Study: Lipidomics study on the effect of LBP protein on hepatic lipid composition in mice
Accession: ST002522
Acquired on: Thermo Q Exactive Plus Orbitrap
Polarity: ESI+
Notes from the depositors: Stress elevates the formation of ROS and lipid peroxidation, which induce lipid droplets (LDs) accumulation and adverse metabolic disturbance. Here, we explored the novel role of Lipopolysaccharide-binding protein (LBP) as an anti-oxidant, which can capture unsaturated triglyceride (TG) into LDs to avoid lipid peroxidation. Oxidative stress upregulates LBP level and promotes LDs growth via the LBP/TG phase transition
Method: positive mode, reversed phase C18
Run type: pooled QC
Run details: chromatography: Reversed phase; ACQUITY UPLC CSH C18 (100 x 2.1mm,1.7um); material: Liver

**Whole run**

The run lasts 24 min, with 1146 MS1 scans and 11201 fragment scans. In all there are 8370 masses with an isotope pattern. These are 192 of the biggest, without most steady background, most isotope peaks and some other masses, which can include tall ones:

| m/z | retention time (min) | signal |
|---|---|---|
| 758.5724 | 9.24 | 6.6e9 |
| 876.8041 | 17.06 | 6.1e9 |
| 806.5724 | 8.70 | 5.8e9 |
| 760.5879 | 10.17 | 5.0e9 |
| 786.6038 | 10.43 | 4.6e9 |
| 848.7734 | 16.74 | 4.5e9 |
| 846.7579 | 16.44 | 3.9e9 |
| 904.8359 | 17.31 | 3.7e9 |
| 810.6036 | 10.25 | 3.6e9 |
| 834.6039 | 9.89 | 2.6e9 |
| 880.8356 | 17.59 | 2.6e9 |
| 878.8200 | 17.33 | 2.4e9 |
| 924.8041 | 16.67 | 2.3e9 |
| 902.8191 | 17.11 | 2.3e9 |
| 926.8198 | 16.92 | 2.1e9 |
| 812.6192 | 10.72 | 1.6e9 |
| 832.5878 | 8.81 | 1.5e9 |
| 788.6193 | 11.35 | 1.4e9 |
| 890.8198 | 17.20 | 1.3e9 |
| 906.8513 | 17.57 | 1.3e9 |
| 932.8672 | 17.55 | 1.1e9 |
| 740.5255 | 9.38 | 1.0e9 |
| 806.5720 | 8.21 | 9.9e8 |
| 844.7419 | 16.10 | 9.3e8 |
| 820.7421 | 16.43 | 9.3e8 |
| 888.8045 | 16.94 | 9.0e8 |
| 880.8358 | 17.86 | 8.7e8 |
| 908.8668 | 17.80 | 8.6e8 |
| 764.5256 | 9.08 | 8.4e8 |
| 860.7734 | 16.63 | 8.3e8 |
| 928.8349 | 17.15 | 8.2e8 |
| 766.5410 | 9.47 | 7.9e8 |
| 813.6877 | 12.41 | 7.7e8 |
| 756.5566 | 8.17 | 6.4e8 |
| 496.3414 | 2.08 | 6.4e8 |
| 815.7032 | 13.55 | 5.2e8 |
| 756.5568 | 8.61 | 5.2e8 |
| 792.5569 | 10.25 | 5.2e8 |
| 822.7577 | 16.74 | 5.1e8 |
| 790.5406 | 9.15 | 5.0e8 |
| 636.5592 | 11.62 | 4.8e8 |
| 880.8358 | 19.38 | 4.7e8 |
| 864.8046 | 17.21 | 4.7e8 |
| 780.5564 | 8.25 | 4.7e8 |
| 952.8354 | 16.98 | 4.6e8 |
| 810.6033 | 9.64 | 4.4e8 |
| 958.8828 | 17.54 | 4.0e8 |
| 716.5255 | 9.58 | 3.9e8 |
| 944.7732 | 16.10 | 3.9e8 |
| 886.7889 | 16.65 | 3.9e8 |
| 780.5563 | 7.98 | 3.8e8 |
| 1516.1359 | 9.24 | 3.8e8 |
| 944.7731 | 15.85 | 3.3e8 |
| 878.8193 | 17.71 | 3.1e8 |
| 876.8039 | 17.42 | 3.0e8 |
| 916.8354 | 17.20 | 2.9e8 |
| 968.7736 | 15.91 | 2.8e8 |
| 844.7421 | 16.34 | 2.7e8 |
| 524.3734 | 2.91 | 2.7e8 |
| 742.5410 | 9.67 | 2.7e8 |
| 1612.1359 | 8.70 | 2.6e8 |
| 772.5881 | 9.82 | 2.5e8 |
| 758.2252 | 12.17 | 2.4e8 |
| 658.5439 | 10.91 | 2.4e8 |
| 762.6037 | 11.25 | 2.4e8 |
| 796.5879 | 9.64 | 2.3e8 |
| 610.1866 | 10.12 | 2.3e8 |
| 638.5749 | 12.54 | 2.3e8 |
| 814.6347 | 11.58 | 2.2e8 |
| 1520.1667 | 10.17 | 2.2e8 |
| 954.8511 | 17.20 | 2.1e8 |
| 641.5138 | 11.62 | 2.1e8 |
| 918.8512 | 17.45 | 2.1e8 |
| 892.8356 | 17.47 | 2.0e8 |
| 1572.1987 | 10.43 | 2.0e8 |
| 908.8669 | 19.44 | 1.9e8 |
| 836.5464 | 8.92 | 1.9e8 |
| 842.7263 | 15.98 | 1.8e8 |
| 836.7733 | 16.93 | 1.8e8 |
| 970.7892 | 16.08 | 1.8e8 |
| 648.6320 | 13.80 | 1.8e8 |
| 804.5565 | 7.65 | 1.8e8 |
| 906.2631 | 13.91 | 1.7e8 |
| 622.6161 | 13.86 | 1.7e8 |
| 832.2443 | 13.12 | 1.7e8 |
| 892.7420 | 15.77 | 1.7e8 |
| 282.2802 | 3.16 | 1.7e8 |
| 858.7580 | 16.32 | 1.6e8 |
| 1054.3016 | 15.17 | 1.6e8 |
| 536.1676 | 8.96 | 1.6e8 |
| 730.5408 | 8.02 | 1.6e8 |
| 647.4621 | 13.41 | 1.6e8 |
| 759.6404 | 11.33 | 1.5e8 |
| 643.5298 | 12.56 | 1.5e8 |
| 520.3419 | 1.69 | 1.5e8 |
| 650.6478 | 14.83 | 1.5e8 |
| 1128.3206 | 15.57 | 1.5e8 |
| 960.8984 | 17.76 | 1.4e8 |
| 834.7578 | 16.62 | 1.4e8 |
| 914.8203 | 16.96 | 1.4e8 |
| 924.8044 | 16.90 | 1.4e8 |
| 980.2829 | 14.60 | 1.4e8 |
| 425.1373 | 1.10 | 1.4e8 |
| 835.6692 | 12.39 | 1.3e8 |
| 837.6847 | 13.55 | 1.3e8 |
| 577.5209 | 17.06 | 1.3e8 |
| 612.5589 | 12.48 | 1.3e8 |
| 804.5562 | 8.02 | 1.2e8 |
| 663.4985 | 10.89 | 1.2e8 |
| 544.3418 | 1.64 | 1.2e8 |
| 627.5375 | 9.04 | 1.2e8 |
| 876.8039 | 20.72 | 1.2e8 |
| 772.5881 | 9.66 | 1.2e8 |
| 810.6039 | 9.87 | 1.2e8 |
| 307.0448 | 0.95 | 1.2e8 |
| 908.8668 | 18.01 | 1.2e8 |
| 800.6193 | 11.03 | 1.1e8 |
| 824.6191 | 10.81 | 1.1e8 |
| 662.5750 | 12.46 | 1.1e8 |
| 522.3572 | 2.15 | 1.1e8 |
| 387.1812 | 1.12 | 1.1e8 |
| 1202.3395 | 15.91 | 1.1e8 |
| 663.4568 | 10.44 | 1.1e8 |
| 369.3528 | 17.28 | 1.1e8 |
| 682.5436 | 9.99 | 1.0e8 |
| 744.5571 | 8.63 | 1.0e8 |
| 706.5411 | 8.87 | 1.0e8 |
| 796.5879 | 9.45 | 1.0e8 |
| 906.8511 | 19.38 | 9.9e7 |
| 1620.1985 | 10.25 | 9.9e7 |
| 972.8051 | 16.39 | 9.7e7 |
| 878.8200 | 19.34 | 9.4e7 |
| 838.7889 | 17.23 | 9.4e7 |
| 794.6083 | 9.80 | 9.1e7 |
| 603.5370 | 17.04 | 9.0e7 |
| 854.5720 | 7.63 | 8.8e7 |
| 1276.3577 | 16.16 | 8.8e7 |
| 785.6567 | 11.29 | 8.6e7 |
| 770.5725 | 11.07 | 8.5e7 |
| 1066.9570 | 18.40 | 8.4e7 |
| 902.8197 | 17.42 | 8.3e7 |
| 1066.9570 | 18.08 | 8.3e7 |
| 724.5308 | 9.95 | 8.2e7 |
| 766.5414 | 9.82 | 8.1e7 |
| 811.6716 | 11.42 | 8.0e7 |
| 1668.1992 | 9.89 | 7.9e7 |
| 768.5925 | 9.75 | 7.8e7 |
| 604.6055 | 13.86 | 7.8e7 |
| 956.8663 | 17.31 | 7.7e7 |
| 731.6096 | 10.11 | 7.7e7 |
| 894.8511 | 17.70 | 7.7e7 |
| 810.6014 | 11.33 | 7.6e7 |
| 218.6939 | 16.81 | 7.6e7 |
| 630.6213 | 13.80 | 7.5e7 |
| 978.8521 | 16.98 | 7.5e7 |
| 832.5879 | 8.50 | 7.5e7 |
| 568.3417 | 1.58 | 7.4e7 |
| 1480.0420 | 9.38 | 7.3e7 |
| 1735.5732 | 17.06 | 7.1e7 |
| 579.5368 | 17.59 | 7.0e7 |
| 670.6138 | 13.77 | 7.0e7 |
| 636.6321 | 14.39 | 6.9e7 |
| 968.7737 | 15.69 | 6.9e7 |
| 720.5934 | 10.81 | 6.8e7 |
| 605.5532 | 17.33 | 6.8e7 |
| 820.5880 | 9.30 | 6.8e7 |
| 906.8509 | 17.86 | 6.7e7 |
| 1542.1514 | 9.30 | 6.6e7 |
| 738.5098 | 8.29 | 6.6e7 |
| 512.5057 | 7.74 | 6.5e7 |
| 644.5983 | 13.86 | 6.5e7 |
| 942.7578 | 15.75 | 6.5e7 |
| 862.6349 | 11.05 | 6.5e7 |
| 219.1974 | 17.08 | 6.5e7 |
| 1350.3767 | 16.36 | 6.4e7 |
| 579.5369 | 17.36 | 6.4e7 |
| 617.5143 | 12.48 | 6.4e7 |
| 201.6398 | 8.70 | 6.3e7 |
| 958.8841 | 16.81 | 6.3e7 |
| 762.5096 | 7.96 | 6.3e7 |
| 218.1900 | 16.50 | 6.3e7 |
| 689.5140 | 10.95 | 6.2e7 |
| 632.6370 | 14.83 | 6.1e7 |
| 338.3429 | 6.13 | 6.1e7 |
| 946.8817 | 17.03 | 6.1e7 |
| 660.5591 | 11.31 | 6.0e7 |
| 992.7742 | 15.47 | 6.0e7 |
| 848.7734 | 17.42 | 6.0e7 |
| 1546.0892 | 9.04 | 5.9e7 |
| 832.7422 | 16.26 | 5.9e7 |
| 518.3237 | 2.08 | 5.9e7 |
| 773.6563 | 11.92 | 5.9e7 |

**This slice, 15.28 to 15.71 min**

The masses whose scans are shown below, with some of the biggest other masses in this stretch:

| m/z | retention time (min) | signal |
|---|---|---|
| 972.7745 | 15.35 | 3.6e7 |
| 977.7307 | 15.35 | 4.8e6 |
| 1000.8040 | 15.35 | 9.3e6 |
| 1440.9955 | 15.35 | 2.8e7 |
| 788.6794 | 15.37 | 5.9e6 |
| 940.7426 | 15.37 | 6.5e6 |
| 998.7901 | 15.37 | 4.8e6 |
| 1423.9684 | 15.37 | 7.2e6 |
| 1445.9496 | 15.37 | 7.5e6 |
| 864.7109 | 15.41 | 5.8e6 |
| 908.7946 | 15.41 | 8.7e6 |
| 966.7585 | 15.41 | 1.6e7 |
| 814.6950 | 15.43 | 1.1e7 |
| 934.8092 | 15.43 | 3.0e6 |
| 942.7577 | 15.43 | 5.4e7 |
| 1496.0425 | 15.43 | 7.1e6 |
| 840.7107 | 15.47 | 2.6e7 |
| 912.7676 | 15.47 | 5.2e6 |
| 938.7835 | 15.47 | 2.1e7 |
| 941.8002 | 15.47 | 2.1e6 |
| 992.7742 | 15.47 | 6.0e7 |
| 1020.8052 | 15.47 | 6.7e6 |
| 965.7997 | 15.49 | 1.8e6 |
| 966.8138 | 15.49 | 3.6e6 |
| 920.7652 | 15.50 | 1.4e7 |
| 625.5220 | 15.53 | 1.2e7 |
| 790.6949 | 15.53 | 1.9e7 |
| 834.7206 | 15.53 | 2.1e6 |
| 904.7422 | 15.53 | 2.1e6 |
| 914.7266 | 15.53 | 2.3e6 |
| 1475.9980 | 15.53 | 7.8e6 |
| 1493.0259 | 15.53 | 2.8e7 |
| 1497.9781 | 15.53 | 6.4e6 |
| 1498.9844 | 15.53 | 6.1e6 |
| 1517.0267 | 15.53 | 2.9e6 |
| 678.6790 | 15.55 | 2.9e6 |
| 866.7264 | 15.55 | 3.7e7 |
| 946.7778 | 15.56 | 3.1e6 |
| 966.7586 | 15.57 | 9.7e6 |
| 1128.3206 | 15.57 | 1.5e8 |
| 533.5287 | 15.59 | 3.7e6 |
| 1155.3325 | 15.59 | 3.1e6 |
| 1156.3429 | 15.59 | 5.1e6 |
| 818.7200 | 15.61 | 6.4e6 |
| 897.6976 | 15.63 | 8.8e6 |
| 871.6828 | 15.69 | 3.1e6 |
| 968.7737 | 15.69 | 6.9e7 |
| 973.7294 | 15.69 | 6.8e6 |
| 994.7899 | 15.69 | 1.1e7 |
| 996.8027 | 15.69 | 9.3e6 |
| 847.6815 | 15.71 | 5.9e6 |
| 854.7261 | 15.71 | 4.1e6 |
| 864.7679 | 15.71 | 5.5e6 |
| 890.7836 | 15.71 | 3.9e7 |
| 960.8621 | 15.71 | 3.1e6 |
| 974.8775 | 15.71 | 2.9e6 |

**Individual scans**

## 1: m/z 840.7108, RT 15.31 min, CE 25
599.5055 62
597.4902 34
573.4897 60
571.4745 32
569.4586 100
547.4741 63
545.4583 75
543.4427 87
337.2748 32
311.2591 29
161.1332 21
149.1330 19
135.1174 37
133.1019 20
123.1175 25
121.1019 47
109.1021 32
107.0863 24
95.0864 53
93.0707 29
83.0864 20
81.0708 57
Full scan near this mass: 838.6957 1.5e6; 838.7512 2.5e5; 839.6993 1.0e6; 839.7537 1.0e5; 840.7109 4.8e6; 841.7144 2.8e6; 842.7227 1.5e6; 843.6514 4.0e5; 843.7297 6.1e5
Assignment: [M+NH4]+ of TG 50:6, C53H90O6 (rule-based lipid annotation).

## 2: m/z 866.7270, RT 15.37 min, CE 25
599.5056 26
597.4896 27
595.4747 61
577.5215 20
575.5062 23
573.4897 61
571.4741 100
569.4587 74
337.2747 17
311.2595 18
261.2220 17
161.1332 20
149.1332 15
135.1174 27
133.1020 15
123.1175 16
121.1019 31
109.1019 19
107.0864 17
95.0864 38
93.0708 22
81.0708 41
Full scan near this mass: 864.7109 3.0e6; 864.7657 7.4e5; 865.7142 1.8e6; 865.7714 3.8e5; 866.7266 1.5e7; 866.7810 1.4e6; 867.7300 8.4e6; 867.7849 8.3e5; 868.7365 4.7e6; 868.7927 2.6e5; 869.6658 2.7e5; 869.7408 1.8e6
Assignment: Level 3: TG 52:7 | C55H92O6 | [M+NH4]+. Sum composition; the individual chains are not resolved.

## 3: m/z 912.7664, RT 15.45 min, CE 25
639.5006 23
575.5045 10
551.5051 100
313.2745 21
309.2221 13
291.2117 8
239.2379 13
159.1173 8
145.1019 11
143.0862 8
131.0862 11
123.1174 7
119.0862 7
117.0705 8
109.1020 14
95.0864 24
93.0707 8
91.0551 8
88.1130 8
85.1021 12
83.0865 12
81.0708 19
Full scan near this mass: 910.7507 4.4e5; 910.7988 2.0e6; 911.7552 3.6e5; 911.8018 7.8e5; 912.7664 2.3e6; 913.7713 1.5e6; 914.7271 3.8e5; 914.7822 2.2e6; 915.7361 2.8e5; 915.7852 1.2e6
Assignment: Composition C55H103NNaO7+; not identified further. This ion alone may not settle the call. Confidence 0.93.

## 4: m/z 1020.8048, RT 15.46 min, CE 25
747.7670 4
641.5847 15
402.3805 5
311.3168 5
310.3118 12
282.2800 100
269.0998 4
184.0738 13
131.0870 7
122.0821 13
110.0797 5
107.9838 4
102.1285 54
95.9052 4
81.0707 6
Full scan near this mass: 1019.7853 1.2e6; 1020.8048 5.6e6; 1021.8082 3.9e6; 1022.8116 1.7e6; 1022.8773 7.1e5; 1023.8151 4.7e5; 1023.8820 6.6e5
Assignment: Composition C67H106NO6+; not identified further. This scan alone may not settle the call.

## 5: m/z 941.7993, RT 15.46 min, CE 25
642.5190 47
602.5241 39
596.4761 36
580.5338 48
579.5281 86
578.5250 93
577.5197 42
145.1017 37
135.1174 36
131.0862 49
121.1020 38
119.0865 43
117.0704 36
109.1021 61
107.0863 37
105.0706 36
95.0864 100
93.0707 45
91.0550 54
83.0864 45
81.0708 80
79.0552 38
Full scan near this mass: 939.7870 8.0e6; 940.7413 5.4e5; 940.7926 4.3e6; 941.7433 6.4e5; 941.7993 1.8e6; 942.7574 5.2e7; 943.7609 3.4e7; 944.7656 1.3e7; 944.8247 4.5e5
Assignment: Small ions: 131.0862 C10H11+, 109.1021 C8H13+, 95.0864 C7H11+, 91.0550 C7H7+, 81.0708 C6H9+. Commonly read as 91.0550 (benzyl or tropylium), though other structures fit. No confident formula. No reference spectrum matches.

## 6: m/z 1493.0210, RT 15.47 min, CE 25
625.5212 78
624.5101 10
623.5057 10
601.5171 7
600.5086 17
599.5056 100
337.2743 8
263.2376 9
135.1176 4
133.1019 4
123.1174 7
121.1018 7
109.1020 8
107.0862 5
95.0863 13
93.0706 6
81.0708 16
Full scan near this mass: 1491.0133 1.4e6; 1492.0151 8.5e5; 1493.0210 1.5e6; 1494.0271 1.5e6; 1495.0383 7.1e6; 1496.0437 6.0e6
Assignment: Fragment formulas: 123.1174 C9H15+, 109.1020 C8H13+, 95.0863 C7H11+, 81.0708 C6H9+. Best ion formula, uncertain: C83H148NO17P2+. Some main peaks are unassigned, so the spectrum may be mixed.

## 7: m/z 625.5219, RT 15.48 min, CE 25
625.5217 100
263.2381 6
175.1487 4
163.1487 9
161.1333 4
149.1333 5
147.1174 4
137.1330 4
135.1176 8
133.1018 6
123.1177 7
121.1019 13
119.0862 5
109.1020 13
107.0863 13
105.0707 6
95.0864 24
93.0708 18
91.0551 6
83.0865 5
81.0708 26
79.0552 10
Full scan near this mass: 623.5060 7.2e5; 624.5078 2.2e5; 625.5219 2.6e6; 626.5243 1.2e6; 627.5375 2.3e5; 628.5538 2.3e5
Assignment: Composition C41H69O4+; not identified further. Confidence 0.94. Class: Glycerolipids.

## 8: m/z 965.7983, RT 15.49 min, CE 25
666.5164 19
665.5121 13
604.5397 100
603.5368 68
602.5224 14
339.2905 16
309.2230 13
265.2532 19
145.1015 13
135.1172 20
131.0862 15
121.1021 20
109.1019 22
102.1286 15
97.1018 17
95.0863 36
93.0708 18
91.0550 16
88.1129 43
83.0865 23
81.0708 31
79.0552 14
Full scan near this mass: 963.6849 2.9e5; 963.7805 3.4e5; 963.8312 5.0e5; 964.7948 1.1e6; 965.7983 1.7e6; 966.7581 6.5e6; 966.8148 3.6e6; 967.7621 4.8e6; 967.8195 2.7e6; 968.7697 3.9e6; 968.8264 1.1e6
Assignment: Small ions: 109.1019 C8H13+, 95.0863 C7H11+, 88.1129 C5H14N+, 83.0865 C6H11+, 81.0708 C6H9+. No confident formula. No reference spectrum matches.

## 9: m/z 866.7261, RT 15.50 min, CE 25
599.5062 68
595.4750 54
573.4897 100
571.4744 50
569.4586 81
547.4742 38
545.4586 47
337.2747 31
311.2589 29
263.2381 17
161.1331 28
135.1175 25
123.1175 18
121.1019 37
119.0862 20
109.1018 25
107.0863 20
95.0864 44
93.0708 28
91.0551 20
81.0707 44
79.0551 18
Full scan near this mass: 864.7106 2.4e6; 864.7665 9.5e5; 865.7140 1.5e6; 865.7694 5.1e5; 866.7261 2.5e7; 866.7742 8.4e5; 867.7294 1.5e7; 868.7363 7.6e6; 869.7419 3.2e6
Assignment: [M+NH4]+ of TG 52:7, C55H92O6 (rule-based lipid annotation).

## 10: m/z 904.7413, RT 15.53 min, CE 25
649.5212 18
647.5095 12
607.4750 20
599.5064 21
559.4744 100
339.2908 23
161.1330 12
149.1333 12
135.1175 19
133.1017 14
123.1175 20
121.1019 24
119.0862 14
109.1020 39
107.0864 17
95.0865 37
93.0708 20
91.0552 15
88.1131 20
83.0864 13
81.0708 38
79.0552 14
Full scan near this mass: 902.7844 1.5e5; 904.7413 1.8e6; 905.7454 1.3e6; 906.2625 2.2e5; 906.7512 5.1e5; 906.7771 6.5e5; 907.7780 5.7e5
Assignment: Assigned ions: 559.4744 C36H63O4+, 339.2908 C21H39O3+, 121.1019 C9H13+, 109.1020 C8H13+, 95.0865 C7H11+, 81.0708 C6H9+. Composition C58H98NO6+; not identified further. Confidence 0.98. Class: Glycerolipids.

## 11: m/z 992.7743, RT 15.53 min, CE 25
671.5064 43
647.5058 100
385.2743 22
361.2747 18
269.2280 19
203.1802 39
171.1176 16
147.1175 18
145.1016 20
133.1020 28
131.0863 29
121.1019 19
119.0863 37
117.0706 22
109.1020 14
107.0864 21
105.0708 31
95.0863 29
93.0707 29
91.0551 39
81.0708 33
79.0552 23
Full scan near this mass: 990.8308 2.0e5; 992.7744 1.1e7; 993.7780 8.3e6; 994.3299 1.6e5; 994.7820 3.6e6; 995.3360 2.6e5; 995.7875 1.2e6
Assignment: Lipid: TG 62:14 (C65H98O6, [M+NH4]+).

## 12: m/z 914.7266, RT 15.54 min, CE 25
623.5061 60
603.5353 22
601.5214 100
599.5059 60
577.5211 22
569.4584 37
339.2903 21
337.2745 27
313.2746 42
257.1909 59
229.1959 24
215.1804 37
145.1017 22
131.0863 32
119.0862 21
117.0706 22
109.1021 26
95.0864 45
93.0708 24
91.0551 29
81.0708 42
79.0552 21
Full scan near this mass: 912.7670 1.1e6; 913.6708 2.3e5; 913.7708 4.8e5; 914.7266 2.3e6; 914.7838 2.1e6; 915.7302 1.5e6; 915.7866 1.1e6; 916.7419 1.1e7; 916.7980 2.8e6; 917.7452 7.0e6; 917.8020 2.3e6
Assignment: Peaks explained: 623.5061 C41H67O4+, 601.5214 C39H69O4+, 599.5059 C39H67O4+, 257.1909 C18H25O+. Best ion formula, uncertain: C59H96NO6+.

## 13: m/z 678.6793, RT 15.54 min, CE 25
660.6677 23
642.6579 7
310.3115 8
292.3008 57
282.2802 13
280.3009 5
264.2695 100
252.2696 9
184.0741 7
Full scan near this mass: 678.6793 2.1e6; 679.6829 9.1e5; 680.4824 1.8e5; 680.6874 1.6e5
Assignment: Fragments: 660.6677 C44H86NO2+, 282.2802 C18H36NO+, 252.2696 C17H34N+. Cer 44:1;O2, C44H87NO3, [M+H]+; ceramide by its class-specific fragments. Sum composition; the individual chains are not resolved.

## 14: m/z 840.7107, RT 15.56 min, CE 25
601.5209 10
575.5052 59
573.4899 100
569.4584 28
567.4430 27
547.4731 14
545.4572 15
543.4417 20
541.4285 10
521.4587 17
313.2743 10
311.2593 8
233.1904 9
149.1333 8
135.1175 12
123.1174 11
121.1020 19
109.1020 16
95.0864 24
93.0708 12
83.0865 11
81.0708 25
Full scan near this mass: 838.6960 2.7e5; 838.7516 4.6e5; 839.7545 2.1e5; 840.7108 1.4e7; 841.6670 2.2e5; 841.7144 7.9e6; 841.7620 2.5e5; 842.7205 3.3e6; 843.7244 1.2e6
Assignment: Assigned product ions: 573.4899 C37H65O4+, 567.4430 C37H59O4+, 521.4587 C33H61O4+, 121.1020 C9H13+, 95.0864 C7H11+, 81.0708 C6H9+. Level 3: TG 50:6 | C53H90O6 | [M+NH4]+.

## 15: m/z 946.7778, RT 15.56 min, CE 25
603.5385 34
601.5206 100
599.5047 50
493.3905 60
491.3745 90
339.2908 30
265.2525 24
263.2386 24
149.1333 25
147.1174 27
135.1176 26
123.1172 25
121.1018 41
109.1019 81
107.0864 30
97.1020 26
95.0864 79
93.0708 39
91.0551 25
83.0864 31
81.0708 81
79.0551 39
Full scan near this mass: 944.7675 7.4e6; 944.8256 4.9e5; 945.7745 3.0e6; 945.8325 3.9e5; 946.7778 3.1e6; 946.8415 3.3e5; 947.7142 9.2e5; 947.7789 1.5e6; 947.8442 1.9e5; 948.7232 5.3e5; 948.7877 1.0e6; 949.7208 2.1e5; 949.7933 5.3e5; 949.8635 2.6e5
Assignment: Composition C61H102NO6+; not identified further. The selected precursor is its M+2 isotope peak. Confidence 0.94.

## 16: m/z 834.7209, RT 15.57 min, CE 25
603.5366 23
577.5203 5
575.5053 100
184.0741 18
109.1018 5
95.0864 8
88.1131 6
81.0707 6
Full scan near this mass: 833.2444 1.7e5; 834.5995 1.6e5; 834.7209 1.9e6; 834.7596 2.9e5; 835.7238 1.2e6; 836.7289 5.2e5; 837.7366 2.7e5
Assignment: Best ion formula, uncertain: C51H96NO7+. This spectrum alone may not be enough to confirm it.

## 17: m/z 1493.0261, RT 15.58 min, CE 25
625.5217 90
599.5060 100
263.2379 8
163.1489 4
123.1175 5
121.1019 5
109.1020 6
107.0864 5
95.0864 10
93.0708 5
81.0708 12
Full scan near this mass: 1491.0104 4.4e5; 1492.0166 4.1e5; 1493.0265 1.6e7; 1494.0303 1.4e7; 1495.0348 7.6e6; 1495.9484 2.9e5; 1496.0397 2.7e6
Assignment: Assigned ions: 263.2379 C18H31O+, 123.1175 C9H15+, 109.1020 C8H13+, 95.0864 C7H11+, 93.0708 C7H9+, 81.0708 C6H9+. Best ion formula, uncertain: C83H148NO17P2+. Some main peaks are unassigned, so the spectrum may be mixed.

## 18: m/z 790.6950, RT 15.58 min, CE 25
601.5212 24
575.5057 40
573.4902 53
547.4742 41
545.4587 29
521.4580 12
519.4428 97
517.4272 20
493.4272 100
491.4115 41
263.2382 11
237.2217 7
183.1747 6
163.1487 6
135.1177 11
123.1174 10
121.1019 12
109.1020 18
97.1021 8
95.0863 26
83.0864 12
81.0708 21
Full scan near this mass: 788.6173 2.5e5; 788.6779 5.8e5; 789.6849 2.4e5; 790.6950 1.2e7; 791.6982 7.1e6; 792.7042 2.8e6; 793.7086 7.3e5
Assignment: Peaks explained: 573.4902 C37H65O4+, 519.4428 C33H59O4+, 493.4272 C31H57O4+. Level 3: TG 46:3 | C49H88O6 | [M+NH4]+.

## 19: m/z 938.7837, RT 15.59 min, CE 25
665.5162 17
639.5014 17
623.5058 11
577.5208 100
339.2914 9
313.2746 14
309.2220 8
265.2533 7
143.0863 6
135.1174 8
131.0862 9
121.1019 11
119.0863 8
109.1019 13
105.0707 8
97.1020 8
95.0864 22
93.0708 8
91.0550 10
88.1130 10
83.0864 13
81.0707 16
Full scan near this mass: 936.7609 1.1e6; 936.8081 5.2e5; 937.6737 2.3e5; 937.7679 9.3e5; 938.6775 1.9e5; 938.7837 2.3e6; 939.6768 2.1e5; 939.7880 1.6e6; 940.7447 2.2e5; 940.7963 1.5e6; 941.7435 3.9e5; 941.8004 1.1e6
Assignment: Peaks explained: 639.5014 C41H67O5+, 121.1019 C9H13+, 109.1019 C8H13+, 95.0864 C7H11+, 83.0864 C6H11+, 81.0707 C6H9+. Level 4: C59H104NO7+.

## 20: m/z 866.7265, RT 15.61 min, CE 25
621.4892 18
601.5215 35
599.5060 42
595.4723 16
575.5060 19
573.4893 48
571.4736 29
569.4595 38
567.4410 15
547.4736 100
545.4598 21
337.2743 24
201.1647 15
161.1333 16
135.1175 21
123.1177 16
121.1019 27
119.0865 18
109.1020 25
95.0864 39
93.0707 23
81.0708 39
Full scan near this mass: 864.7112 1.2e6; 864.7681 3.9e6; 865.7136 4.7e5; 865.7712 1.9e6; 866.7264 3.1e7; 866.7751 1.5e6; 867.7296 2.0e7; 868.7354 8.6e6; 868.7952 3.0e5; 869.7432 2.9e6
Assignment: Assigned product ions: 599.5060 C39H67O4+, 95.0864 C7H11+. Level 3: TG 52:7 | C55H92O6 | [M+NH4]+. Sum composition; the individual chains are not resolved.

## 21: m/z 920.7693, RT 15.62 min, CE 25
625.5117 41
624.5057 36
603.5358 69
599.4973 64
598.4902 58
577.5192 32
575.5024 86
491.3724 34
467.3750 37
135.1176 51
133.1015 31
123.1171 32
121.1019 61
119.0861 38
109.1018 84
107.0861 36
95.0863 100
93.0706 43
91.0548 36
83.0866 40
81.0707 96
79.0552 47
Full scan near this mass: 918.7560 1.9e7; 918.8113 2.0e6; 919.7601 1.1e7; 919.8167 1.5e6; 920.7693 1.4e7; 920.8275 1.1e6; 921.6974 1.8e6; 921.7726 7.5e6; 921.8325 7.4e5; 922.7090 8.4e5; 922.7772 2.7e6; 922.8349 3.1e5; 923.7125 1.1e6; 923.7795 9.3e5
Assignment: Composition C59H102NO6+; not identified further. Confidence 0.98. Class: Glycerolipids. This scan alone may not settle the call.

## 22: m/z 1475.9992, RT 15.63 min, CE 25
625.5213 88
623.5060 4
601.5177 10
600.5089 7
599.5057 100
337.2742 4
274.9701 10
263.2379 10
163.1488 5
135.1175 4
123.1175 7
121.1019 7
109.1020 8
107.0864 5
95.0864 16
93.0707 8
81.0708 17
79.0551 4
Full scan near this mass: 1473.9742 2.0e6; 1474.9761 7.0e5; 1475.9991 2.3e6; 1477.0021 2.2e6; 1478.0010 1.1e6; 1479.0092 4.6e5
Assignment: Elutes with scan 6, and the two masses fit one molecule, C83H144O17P2, as [M+NH4]+ there and [M+H]+ here. The ion is then C83H145O17P2+.

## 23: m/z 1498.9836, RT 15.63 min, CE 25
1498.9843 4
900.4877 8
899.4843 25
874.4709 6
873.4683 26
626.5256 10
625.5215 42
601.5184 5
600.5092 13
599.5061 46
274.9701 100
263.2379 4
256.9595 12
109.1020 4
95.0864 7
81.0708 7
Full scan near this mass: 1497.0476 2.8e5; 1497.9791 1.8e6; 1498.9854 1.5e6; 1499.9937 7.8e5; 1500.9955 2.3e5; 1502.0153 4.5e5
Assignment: Best ion formula, uncertain: C83H144NaO17P2+. The selected precursor is its M+1 isotope peak.

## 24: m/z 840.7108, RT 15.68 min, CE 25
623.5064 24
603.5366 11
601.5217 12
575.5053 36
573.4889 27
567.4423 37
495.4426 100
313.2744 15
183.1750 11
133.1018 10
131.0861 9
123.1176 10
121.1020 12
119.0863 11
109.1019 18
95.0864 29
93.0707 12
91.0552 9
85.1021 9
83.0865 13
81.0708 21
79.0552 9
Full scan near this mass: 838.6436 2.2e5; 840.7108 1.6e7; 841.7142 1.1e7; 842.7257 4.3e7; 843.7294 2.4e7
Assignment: triacylglycerol; TG 50:6; C53H90O6; [M+NH4]+.

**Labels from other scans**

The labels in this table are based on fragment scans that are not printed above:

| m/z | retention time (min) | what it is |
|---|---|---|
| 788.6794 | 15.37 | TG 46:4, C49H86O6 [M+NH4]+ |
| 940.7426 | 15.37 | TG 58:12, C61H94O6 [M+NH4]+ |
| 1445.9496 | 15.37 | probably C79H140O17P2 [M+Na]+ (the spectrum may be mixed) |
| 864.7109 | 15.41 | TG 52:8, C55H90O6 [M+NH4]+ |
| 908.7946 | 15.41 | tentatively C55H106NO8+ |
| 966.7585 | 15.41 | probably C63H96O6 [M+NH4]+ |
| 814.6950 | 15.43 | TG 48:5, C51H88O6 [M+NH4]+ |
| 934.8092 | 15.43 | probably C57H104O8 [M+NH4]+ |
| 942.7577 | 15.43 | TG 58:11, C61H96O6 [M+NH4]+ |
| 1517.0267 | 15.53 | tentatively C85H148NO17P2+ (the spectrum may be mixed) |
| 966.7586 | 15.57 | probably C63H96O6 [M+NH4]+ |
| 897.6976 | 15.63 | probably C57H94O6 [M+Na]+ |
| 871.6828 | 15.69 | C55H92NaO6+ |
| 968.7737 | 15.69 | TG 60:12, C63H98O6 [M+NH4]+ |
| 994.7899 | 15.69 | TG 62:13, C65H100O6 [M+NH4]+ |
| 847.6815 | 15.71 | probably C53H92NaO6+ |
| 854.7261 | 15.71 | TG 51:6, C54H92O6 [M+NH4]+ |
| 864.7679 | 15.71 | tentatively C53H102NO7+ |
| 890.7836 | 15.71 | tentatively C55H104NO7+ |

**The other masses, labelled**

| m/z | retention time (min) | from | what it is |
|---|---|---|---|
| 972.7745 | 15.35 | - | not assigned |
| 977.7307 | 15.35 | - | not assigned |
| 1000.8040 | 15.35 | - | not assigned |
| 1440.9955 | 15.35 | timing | probably [M+NH4]+ of the molecule that gives 1445.9496 (C79H140O17P2) |
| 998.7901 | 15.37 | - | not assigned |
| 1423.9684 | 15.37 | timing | probably [M+H]+ of the molecule that gives 1445.9496 (C79H140O17P2) |
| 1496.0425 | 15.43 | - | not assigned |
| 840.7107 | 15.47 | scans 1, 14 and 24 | TG 50:6, C53H90O6 [M+NH4]+ |
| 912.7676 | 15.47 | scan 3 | probably C55H103NNaO7+ |
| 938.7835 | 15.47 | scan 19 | C59H104NO7+ |
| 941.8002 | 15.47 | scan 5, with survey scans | probably an isotope peak of 938.7835 |
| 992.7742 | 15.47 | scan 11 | TG 62:14, C65H98O6 [M+NH4]+ |
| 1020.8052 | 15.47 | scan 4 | probably C67H106NO6+ |
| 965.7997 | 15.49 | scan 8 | not assigned |
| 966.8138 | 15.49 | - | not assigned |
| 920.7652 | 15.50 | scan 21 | probably C59H102NO6+ |
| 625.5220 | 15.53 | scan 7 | C41H69O4+ |
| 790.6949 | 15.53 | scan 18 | TG 46:3, C49H88O6 [M+NH4]+ |
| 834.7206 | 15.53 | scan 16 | tentatively C51H96NO7+ |
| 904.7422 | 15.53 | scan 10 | C58H98NO6+ |
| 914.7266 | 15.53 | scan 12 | tentatively C59H96NO6+ |
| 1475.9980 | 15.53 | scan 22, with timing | probably [M+H]+ of the molecule that gives 1493.0259 (tentatively C83H144O17P2) |
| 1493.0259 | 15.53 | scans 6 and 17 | tentatively C83H148NO17P2+ (the spectrum may be mixed), which with 1475.9980 and 1497.9781 fits [M+NH4]+ of C83H144O17P2 |
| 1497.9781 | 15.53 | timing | probably [M+Na]+ of the molecule that gives 1493.0259 (tentatively C83H144O17P2) |
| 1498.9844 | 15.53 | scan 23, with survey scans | probably an isotope peak of 1497.9781 |
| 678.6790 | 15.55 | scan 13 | Cer 44:1;O2, C44H87NO3 [M+H]+ |
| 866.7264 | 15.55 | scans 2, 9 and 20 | TG 52:7, C55H92O6 [M+NH4]+ |
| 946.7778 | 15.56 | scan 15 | perhaps an isotope peak of C61H102NO6+ |
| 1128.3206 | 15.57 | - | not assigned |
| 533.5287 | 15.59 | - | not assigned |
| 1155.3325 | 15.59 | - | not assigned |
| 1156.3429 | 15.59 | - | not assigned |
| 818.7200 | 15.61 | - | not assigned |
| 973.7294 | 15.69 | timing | probably [M+Na]+ of the molecule that gives 968.7737 (TG 60:12) |
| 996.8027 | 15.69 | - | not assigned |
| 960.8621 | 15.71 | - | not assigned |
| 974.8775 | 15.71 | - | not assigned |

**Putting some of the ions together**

- At 15.37 min, 3 masses probably come from one molecule, C79H140O17P2: 1445.9496 [M+Na]+, 1423.9684 [M+H]+ and 1440.9955 [M+NH4]+.
- At 15.53 min, 3 masses probably come from one molecule, C83H144O17P2: 1493.0259 [M+NH4]+, 1475.9980 [M+H]+ and 1497.9781 [M+Na]+.
- At 15.69 min, 2 masses probably come from one molecule, TG 60:12 (C63H98O6): 968.7737 [M+NH4]+ and 973.7294 [M+Na]+.